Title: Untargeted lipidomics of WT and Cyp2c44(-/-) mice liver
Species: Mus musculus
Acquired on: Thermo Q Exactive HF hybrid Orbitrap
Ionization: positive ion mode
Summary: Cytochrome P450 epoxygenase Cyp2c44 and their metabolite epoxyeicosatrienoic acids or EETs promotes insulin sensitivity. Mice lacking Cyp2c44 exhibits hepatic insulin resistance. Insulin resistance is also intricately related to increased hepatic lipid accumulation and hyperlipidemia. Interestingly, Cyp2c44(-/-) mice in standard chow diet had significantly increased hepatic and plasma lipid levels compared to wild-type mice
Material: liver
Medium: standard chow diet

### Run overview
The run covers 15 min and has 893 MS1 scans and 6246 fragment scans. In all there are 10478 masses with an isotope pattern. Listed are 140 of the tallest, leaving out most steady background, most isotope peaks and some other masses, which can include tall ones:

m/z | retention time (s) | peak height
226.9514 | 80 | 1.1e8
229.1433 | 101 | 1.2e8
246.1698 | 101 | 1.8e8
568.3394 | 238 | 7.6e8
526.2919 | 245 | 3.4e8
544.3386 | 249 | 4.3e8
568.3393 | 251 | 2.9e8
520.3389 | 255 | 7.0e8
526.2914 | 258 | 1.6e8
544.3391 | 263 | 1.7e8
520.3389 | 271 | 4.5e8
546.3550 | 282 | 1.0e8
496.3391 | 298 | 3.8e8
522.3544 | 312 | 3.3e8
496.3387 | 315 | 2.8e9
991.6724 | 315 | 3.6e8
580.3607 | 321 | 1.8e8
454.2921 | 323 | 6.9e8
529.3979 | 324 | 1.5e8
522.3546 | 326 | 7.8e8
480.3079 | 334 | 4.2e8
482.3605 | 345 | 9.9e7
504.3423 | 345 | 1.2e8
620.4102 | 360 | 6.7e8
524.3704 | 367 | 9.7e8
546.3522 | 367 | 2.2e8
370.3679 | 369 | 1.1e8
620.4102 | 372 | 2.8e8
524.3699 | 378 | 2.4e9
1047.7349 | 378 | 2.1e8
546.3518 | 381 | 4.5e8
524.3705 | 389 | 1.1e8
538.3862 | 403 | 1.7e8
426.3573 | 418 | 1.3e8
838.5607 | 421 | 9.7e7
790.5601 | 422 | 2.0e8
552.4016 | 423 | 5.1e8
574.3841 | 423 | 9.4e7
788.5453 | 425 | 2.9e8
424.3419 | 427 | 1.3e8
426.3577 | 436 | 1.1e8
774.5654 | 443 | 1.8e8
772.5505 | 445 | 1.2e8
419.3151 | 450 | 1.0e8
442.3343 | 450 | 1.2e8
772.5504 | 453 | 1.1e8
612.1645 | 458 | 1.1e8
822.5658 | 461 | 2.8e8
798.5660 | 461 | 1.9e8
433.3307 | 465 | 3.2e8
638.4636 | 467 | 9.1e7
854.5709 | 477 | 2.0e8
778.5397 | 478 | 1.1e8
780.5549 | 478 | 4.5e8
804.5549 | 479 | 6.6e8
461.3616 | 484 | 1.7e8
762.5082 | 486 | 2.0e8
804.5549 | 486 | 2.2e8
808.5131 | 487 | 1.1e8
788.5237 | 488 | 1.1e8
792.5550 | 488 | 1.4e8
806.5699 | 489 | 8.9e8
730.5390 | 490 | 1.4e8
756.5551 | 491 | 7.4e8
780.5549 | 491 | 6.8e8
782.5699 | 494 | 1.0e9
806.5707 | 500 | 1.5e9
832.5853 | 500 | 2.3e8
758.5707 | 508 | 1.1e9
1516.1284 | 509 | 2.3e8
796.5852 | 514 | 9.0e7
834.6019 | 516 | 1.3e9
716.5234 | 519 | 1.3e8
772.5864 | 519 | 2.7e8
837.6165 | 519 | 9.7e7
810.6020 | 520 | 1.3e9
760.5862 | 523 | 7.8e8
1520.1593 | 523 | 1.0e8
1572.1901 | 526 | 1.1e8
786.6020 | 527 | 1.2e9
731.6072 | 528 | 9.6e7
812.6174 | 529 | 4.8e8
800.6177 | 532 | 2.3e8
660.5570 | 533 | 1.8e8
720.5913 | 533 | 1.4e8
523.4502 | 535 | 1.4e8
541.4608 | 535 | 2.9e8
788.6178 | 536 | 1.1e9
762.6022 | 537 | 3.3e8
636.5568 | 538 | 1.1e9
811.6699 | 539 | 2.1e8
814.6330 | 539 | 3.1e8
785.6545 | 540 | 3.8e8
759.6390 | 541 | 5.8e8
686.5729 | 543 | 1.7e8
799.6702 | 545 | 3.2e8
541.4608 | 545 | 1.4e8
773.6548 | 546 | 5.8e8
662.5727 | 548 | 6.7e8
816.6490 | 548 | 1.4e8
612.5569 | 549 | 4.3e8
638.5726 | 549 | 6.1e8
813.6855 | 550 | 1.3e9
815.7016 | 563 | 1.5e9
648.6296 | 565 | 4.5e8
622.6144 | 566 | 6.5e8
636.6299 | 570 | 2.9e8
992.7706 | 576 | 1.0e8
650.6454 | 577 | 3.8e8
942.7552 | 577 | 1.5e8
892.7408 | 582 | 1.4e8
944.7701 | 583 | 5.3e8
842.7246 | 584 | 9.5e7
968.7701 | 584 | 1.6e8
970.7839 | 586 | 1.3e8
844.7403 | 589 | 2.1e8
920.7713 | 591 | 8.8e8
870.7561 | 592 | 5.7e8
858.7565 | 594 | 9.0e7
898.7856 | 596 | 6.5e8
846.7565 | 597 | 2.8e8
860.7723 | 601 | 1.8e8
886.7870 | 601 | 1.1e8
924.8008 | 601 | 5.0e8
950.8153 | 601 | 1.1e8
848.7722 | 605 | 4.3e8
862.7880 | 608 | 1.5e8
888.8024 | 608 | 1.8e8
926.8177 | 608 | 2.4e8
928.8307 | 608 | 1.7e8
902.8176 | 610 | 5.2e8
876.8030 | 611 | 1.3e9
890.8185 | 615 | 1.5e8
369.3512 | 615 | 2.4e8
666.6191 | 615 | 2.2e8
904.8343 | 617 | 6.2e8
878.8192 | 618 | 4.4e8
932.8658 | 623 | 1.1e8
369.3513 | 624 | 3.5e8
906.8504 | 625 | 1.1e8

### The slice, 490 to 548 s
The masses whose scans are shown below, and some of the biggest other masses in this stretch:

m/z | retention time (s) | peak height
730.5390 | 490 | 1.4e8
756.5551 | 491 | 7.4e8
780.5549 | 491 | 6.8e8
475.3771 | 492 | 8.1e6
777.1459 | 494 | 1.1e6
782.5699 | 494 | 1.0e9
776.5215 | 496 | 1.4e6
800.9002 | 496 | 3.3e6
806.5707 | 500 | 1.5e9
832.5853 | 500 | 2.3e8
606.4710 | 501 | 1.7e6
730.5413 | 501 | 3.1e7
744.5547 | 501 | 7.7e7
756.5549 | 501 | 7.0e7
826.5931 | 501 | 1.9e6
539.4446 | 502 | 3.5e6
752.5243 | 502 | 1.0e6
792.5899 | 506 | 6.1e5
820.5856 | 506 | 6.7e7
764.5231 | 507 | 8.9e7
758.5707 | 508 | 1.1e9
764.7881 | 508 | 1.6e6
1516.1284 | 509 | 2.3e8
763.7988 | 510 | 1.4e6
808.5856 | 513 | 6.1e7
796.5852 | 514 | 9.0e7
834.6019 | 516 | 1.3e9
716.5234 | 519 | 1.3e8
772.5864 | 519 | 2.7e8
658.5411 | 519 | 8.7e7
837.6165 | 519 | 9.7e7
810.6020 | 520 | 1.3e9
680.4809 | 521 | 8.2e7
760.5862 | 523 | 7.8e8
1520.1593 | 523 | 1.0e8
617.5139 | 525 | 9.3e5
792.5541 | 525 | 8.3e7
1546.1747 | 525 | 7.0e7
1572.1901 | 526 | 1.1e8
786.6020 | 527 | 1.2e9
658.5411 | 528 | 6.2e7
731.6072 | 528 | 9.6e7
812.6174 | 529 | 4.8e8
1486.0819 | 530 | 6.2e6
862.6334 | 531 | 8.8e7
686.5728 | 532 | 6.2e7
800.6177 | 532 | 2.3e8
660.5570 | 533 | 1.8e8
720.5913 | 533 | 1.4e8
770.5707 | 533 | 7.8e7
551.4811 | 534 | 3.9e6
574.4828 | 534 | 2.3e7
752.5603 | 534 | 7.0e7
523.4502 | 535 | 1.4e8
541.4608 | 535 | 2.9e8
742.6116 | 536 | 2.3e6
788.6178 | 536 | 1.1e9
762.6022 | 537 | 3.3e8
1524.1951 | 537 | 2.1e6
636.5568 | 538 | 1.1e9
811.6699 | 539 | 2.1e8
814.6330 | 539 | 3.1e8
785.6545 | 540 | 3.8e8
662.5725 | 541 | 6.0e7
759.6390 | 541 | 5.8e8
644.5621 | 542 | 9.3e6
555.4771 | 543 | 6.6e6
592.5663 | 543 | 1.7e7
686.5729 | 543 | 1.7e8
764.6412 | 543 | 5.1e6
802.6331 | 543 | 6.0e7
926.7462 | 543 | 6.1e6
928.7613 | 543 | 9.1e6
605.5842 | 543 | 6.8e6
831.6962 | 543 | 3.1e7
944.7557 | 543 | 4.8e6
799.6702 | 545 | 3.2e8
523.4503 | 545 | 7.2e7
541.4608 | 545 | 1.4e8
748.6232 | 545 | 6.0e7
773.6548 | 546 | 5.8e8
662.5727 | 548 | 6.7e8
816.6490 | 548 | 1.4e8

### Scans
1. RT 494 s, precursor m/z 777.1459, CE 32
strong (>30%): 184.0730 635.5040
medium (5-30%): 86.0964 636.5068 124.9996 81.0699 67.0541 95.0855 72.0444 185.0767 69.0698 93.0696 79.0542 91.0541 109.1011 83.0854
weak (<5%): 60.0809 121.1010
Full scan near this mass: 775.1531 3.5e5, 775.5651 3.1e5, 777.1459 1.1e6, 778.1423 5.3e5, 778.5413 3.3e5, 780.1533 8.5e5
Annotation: Low-mass fragments fit 95.0855 C7H11+, 86.0964 C5H12N+, 81.0699 C6H9+, 72.0444 C3H6NO+, 67.0541 C5H7+. No formula scored well. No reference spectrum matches.

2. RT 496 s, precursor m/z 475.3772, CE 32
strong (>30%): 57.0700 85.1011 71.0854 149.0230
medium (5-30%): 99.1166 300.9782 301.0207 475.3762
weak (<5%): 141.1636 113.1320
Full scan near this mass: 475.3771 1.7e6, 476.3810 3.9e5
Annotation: Likely formula C30H50O4 ([M+H]+, ion C30H51O4+). Confidence 0.87.
Possible structures for C30H50O4 [M+H]+ (probability):
  bis(9-methyldecyl) benzene-1,2-dicarboxylate, CC(C)CCCCCCCCOC(=O)c1ccccc1C(=O)OCCCCCCCCC(C)C, p=0.15
  Diundecyl phthalate, CCCCCCCCCCCOC(=O)c1ccccc1C(=O)OCCCCCCCCCCC, p=0.07
  bis(3,7,7-trimethyloctyl) benzene-1,2-dicarboxylate, CC(CCCC(C)(C)C)CCOC(=O)c1ccccc1C(=O)OCCC(C)CCCC(C)(C)C, p=0.05
  none of these, p=0.73

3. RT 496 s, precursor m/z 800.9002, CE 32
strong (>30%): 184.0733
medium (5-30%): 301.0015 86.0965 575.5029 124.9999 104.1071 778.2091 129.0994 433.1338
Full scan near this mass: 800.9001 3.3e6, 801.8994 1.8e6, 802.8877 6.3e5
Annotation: Low-mass fragments fit 104.1071 C5H14NO+, 86.0965 C5H12N+. No formula scored well. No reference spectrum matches.

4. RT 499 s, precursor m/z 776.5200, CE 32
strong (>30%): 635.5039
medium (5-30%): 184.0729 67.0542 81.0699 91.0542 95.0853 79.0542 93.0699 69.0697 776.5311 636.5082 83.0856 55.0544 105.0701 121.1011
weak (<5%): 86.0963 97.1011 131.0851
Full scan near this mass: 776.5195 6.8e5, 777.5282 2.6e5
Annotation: Ion formula C44H75NO8P+; adduct and structure open. Confidence 1.00. Class: Glycerophospholipids.

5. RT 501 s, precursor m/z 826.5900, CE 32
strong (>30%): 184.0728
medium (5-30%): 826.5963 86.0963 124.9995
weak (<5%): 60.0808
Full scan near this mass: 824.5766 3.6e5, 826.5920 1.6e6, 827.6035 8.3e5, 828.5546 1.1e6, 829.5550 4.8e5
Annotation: Probably PC 38:4;O, C46H84NO9P, as [M+H]+. A better scan would help confirm this. Confidence 0.81.

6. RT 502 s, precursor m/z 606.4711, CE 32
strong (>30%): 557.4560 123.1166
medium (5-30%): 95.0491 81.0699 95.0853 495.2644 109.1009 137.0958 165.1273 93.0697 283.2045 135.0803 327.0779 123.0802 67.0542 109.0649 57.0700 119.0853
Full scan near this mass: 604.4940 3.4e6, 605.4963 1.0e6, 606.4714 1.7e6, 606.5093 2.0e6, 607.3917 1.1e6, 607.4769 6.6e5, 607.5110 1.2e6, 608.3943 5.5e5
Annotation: Low-mass fragments fit 109.1009 C8H13+, 95.0853 C7H11+, 93.0697 C7H9+, 81.0699 C6H9+, 67.0542 C5H7+. Candidate ion formulas, none certain: C36H64NO6+ 0.50. The first would be C36H60O6 as [M+NH4]+. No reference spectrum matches. The spectrum may be mixed.

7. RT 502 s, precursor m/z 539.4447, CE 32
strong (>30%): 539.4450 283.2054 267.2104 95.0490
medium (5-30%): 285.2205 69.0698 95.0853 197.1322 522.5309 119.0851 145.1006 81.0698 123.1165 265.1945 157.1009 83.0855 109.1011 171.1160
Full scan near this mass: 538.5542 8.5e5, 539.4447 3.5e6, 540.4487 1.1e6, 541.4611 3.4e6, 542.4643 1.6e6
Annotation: Best ion formula, uncertain: C36H59O3+. Confidence 0.59.

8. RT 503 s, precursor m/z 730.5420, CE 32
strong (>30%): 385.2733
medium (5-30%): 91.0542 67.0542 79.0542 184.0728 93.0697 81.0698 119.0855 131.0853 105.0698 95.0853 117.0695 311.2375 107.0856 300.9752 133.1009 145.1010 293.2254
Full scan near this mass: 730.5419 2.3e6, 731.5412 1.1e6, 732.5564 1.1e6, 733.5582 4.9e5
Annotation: Likely formula C47H68O5 ([M+NH4]+, ion C47H72NO5+). Confidence 0.92.

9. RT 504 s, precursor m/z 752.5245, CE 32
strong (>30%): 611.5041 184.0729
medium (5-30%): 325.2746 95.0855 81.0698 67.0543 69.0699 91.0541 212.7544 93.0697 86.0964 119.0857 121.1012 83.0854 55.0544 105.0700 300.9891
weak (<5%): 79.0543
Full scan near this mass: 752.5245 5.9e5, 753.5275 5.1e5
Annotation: Neutral losses: C2H8NO4P to 611.5041. Low-mass fragments fit 95.0855 C7H11+, 91.0541 C7H7+, 81.0698 C6H9+, 69.0699 C5H9+, 67.0543 C5H7+. No formula scored well. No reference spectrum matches.

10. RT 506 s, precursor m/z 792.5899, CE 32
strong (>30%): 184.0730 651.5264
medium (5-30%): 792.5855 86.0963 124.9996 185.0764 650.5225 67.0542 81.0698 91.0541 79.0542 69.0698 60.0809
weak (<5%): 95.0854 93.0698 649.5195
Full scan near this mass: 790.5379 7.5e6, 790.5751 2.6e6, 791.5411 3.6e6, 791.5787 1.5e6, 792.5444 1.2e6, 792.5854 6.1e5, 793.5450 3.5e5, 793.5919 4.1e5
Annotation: Probably PC O-38:6, C46H82NO7P, as [M+H]+. Confidence 0.87. The spectrum may be mixed.

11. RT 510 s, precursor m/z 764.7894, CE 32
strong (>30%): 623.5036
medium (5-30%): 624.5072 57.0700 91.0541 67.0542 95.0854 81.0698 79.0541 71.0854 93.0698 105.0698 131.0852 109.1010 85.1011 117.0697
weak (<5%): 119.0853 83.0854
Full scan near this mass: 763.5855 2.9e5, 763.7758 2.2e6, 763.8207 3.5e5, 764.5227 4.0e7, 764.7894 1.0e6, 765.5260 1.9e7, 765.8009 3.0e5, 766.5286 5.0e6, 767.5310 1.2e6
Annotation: Low-mass fragments fit 95.0854 C7H11+, 91.0541 C7H7+, 81.0698 C6H9+, 67.0542 C5H7+, 57.0700 C4H9+. No formula scored well. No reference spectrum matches. The spectrum may be mixed.

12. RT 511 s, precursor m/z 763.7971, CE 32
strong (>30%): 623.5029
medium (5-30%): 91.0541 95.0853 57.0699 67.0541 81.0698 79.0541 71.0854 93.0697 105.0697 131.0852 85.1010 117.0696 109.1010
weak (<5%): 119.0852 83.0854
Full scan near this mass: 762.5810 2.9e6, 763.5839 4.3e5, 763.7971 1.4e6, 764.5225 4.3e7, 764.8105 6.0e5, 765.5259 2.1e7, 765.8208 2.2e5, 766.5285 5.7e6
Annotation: Low-mass fragments fit 95.0853 C7H11+, 91.0541 C7H7+, 81.0698 C6H9+, 67.0541 C5H7+, 57.0699 C4H9+. No formula scored well. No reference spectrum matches.

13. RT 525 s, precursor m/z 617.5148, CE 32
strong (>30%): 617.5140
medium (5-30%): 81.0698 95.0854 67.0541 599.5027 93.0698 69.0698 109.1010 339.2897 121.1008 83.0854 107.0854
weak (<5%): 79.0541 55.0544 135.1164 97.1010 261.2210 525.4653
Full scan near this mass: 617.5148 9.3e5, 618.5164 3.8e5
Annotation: Neutral losses: H2O to 599.5027. Best ion formula, uncertain: C39H69O5+. Confidence 0.70.

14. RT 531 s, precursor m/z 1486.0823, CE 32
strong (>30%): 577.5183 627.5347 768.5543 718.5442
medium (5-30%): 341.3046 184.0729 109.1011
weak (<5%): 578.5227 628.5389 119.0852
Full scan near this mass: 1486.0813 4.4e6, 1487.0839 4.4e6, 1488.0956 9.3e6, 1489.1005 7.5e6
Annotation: Ion formula C80H156N2NaO16P2+; adduct and structure open. Another ion of the same compound would help confirm this. Some main peaks are unassigned, so the spectrum may be mixed.

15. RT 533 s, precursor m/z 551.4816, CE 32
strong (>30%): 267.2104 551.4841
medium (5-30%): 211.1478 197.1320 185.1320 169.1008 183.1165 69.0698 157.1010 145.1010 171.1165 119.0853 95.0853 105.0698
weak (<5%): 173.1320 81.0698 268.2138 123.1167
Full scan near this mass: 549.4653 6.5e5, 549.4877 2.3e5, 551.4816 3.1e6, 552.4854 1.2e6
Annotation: Best ion formula, uncertain: C38H63O2+. Confidence 0.55.
Possible structures for C38H62O2 [M+H]+ (probability):
  CCCCCCCCCCCCCCCCCC(=O)OCC=C(C)C=CC=C(C)C=CC1=C(C)C=CCC1(C)C (in silico), p=0.18
  none of these, p=0.82

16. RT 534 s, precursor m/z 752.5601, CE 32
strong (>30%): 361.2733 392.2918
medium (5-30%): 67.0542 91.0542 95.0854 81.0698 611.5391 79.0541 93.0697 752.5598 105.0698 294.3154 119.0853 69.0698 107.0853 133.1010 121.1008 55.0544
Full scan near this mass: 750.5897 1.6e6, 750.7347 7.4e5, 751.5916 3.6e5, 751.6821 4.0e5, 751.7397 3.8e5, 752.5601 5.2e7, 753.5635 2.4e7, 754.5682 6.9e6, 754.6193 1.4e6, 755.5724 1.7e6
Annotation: Neutral losses: C2H8NO4P to 611.5391. Likely formula C43H78NO7P ([M+H]+, ion C43H79NO7P+). Confidence 0.98.

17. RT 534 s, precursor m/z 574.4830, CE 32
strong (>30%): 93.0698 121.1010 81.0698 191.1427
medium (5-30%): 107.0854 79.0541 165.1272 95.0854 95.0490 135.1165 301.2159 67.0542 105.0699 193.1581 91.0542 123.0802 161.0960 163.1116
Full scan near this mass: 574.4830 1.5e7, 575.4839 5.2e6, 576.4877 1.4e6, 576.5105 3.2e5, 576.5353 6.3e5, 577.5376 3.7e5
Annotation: Best ion formula, uncertain: C36H64NO4+. Confidence 0.54.

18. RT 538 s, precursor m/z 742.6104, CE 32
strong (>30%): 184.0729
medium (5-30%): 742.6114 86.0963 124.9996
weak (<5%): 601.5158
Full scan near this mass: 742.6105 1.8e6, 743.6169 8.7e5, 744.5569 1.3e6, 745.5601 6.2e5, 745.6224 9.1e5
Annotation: Best ion formula, uncertain: C43H85NO6P+. Another ion of the same compound would help confirm this. Confidence 0.81.

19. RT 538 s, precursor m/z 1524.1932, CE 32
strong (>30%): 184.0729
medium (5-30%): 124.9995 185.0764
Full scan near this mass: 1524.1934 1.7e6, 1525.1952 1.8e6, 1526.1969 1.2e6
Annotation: Probably PC 34:0, C42H84NO8P, as [2M+H]+. Another ion of the same compound would help confirm this. Confidence 0.83.

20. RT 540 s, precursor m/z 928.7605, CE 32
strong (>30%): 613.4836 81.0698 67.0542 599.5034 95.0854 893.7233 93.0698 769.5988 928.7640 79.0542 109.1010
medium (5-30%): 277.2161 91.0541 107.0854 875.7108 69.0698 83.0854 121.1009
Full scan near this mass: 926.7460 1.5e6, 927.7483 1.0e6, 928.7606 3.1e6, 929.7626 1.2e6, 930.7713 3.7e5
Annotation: Neutral losses: H2O + NH3 to 893.7233. Best ion formula, uncertain: C57H102NO8+.

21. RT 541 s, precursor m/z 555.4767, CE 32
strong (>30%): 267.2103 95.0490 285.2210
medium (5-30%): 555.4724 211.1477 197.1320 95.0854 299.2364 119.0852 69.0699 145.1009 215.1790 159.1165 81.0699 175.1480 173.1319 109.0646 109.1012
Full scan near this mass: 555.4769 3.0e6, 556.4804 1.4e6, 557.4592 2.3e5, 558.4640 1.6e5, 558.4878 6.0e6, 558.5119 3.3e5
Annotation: Best ion formula, uncertain: C37H63O3+. Confidence 0.68.

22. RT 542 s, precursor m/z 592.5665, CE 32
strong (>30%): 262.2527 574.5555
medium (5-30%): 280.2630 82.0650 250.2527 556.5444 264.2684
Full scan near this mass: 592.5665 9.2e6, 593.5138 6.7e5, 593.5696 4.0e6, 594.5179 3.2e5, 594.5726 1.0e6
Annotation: Neutral losses: H2O to 574.5555. A weak lead: Cer 38:2;O2, C38H73NO3, [M+H]+. Confidence 0.57.

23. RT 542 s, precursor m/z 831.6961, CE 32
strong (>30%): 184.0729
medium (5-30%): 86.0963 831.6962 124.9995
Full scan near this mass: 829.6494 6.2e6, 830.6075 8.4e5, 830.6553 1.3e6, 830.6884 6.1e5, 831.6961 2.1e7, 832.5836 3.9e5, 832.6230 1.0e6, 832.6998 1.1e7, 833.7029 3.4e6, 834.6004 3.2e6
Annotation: Best ion formula, uncertain: C47H96N2O7P+. Another ion of the same compound would help confirm this. Confidence 0.78.

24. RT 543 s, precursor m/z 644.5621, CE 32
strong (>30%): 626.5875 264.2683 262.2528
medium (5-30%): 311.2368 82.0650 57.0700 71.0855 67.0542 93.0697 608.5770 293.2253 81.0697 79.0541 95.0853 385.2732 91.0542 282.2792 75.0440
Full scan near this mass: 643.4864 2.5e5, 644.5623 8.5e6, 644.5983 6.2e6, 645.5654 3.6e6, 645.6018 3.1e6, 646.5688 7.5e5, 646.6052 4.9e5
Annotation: Best ion formula, uncertain: C41H74NO4+. Confidence 0.72.

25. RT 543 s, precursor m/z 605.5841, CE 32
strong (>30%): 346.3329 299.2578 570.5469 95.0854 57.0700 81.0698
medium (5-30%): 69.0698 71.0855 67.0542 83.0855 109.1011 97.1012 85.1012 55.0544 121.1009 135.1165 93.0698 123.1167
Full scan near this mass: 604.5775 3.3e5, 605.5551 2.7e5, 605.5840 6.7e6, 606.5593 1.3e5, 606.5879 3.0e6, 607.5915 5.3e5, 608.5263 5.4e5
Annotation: Neutral losses: H2O + NH3 to 570.5469. Low-mass fragments fit 95.0854 C7H11+, 81.0698 C6H9+, 71.0855 C5H11+, 69.0698 C5H9+, 57.0700 C4H9+. No formula scored well. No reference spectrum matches.

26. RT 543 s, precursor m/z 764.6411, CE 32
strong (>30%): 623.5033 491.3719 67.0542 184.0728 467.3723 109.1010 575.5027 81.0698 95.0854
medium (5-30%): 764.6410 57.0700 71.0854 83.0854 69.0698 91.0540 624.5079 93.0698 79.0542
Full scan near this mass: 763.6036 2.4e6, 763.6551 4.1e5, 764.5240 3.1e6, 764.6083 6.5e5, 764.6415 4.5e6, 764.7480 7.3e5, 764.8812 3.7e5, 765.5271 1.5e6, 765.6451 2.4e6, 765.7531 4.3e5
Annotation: Low-mass fragments fit 109.1010 C8H13+, 95.0854 C7H11+, 81.0698 C6H9+, 67.0542 C5H7+, 57.0700 C4H9+. No formula scored well. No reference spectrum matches. The spectrum may be mixed.

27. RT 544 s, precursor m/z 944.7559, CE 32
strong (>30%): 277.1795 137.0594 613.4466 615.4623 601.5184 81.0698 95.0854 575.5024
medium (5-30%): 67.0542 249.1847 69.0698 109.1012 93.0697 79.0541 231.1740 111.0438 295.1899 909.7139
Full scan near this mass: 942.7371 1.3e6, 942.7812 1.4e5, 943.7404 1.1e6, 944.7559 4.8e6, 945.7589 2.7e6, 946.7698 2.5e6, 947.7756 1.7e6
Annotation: Neutral losses: H2O + NH3 to 909.7139. Best ion formula, uncertain: C57H102NO9+. Confidence 0.69.

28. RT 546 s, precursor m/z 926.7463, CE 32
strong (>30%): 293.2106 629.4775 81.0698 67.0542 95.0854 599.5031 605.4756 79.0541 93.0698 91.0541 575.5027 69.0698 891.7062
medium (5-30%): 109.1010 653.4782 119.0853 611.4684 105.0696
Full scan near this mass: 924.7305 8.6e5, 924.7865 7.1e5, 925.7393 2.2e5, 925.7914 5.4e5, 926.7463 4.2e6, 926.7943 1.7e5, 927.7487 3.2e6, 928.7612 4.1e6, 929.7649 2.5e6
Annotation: Neutral losses: H2O + NH3 to 891.7062. Best ion formula, uncertain: C55H101NNaO8+. Another ion of the same compound would help confirm this. Confidence 0.89.

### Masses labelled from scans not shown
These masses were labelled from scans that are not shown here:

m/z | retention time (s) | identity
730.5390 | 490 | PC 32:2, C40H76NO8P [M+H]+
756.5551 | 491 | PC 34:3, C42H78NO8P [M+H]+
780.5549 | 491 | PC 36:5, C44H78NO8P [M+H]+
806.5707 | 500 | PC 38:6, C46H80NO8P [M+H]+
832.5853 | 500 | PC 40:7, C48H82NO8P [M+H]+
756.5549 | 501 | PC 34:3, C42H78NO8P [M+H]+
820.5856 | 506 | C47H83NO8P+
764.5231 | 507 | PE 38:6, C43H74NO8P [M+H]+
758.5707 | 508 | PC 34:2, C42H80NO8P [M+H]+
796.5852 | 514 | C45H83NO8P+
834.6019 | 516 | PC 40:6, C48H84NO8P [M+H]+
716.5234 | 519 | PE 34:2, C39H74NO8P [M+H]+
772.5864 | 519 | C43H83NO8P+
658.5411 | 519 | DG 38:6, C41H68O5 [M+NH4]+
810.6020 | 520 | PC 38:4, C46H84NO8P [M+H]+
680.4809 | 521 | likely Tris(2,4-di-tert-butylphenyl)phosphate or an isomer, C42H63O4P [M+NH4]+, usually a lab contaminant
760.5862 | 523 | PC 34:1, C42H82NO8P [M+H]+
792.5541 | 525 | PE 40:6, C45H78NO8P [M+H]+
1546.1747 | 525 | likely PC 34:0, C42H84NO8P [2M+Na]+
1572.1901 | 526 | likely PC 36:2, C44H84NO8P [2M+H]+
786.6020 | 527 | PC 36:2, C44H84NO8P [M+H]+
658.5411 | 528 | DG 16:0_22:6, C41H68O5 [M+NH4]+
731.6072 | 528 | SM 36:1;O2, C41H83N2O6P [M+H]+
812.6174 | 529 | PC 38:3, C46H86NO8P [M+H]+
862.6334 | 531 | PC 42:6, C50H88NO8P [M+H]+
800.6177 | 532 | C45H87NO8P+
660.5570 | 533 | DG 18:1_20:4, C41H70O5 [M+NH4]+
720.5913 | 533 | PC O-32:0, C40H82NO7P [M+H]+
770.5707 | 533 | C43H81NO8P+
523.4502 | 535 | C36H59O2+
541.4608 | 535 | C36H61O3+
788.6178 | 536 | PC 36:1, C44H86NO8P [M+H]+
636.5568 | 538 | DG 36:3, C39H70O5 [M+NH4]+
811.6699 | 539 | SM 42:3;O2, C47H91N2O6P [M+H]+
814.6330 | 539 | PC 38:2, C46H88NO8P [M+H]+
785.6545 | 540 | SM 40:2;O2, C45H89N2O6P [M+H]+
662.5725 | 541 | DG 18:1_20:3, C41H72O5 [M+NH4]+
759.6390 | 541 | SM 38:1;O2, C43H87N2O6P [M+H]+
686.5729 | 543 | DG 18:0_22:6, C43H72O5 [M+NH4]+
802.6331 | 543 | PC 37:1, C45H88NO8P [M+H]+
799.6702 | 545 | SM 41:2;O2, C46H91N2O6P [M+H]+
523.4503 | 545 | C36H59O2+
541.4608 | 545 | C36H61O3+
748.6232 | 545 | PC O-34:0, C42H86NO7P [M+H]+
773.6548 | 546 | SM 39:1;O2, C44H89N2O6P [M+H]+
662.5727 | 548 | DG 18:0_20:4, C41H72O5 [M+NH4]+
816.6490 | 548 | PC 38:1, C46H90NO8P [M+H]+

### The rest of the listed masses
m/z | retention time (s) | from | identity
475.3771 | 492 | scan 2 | probably C30H50O4 [M+H]+
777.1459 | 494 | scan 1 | no label
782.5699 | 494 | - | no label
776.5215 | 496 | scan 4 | C44H75NO8P+
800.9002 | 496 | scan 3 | no label
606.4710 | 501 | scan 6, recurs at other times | no label (perhaps background, or a peak's tail)
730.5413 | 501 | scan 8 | probably C47H68O5 [M+NH4]+
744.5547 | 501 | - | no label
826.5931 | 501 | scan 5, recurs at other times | likely PC 38:4;O, C46H84NO9P [M+H]+ (perhaps background, or a peak's tail)
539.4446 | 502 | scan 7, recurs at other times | tentatively C36H59O3+ (perhaps background, or a peak's tail)
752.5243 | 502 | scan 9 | no label
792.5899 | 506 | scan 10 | likely PC O-38:6, C46H82NO7P [M+H]+ (the spectrum may be mixed)
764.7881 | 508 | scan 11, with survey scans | probably an isotope peak of 763.7875
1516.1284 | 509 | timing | probably [2M+H]+ of the molecule that gives 758.5707 (PC 34:2)
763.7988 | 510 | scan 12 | no label
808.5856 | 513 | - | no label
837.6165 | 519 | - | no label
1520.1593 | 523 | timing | probably [2M+H]+ of the molecule that gives 760.5862 (PC 34:1)
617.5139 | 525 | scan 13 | tentatively C39H69O5+
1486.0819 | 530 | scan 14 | probably C80H156N2NaO16P2+ (the spectrum may be mixed)
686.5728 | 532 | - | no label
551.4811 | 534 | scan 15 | tentatively C38H63O2+
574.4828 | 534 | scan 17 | tentatively C36H64NO4+
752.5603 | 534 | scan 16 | probably C43H78NO7P [M+H]+
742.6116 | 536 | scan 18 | tentatively C43H85NO6P+
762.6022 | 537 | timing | probably [M+H]+ of the molecule that gives 1524.1951 (likely PC 34:0)
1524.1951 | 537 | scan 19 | likely PC 34:0, C42H84NO8P [2M+H]+
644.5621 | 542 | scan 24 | tentatively C41H74NO4+
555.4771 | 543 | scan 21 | tentatively C37H63O3+
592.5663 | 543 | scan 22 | tentatively Cer 38:2;O2, C38H73NO3 [M+H]+
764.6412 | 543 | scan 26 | no label
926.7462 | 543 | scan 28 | tentatively C55H101NNaO8+
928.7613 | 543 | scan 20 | tentatively C57H102NO8+
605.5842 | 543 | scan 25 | no label
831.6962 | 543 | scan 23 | tentatively C47H96N2O7P+
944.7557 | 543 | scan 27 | tentatively C57H102NO9+

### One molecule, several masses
- At 508 s, 2 masses probably come from one molecule, PC 34:2 (C42H80NO8P): 758.5707 [M+H]+ and 1516.1284 [2M+H]+.
- At 523 s, 2 masses probably come from one molecule, PC 34:1 (C42H82NO8P): 760.5862 [M+H]+ and 1520.1593 [2M+H]+.
- At 537 s, 2 masses probably come from one molecule, likely PC 34:0 (C42H84NO8P): 1524.1951 [2M+H]+ and 762.6022 [M+H]+.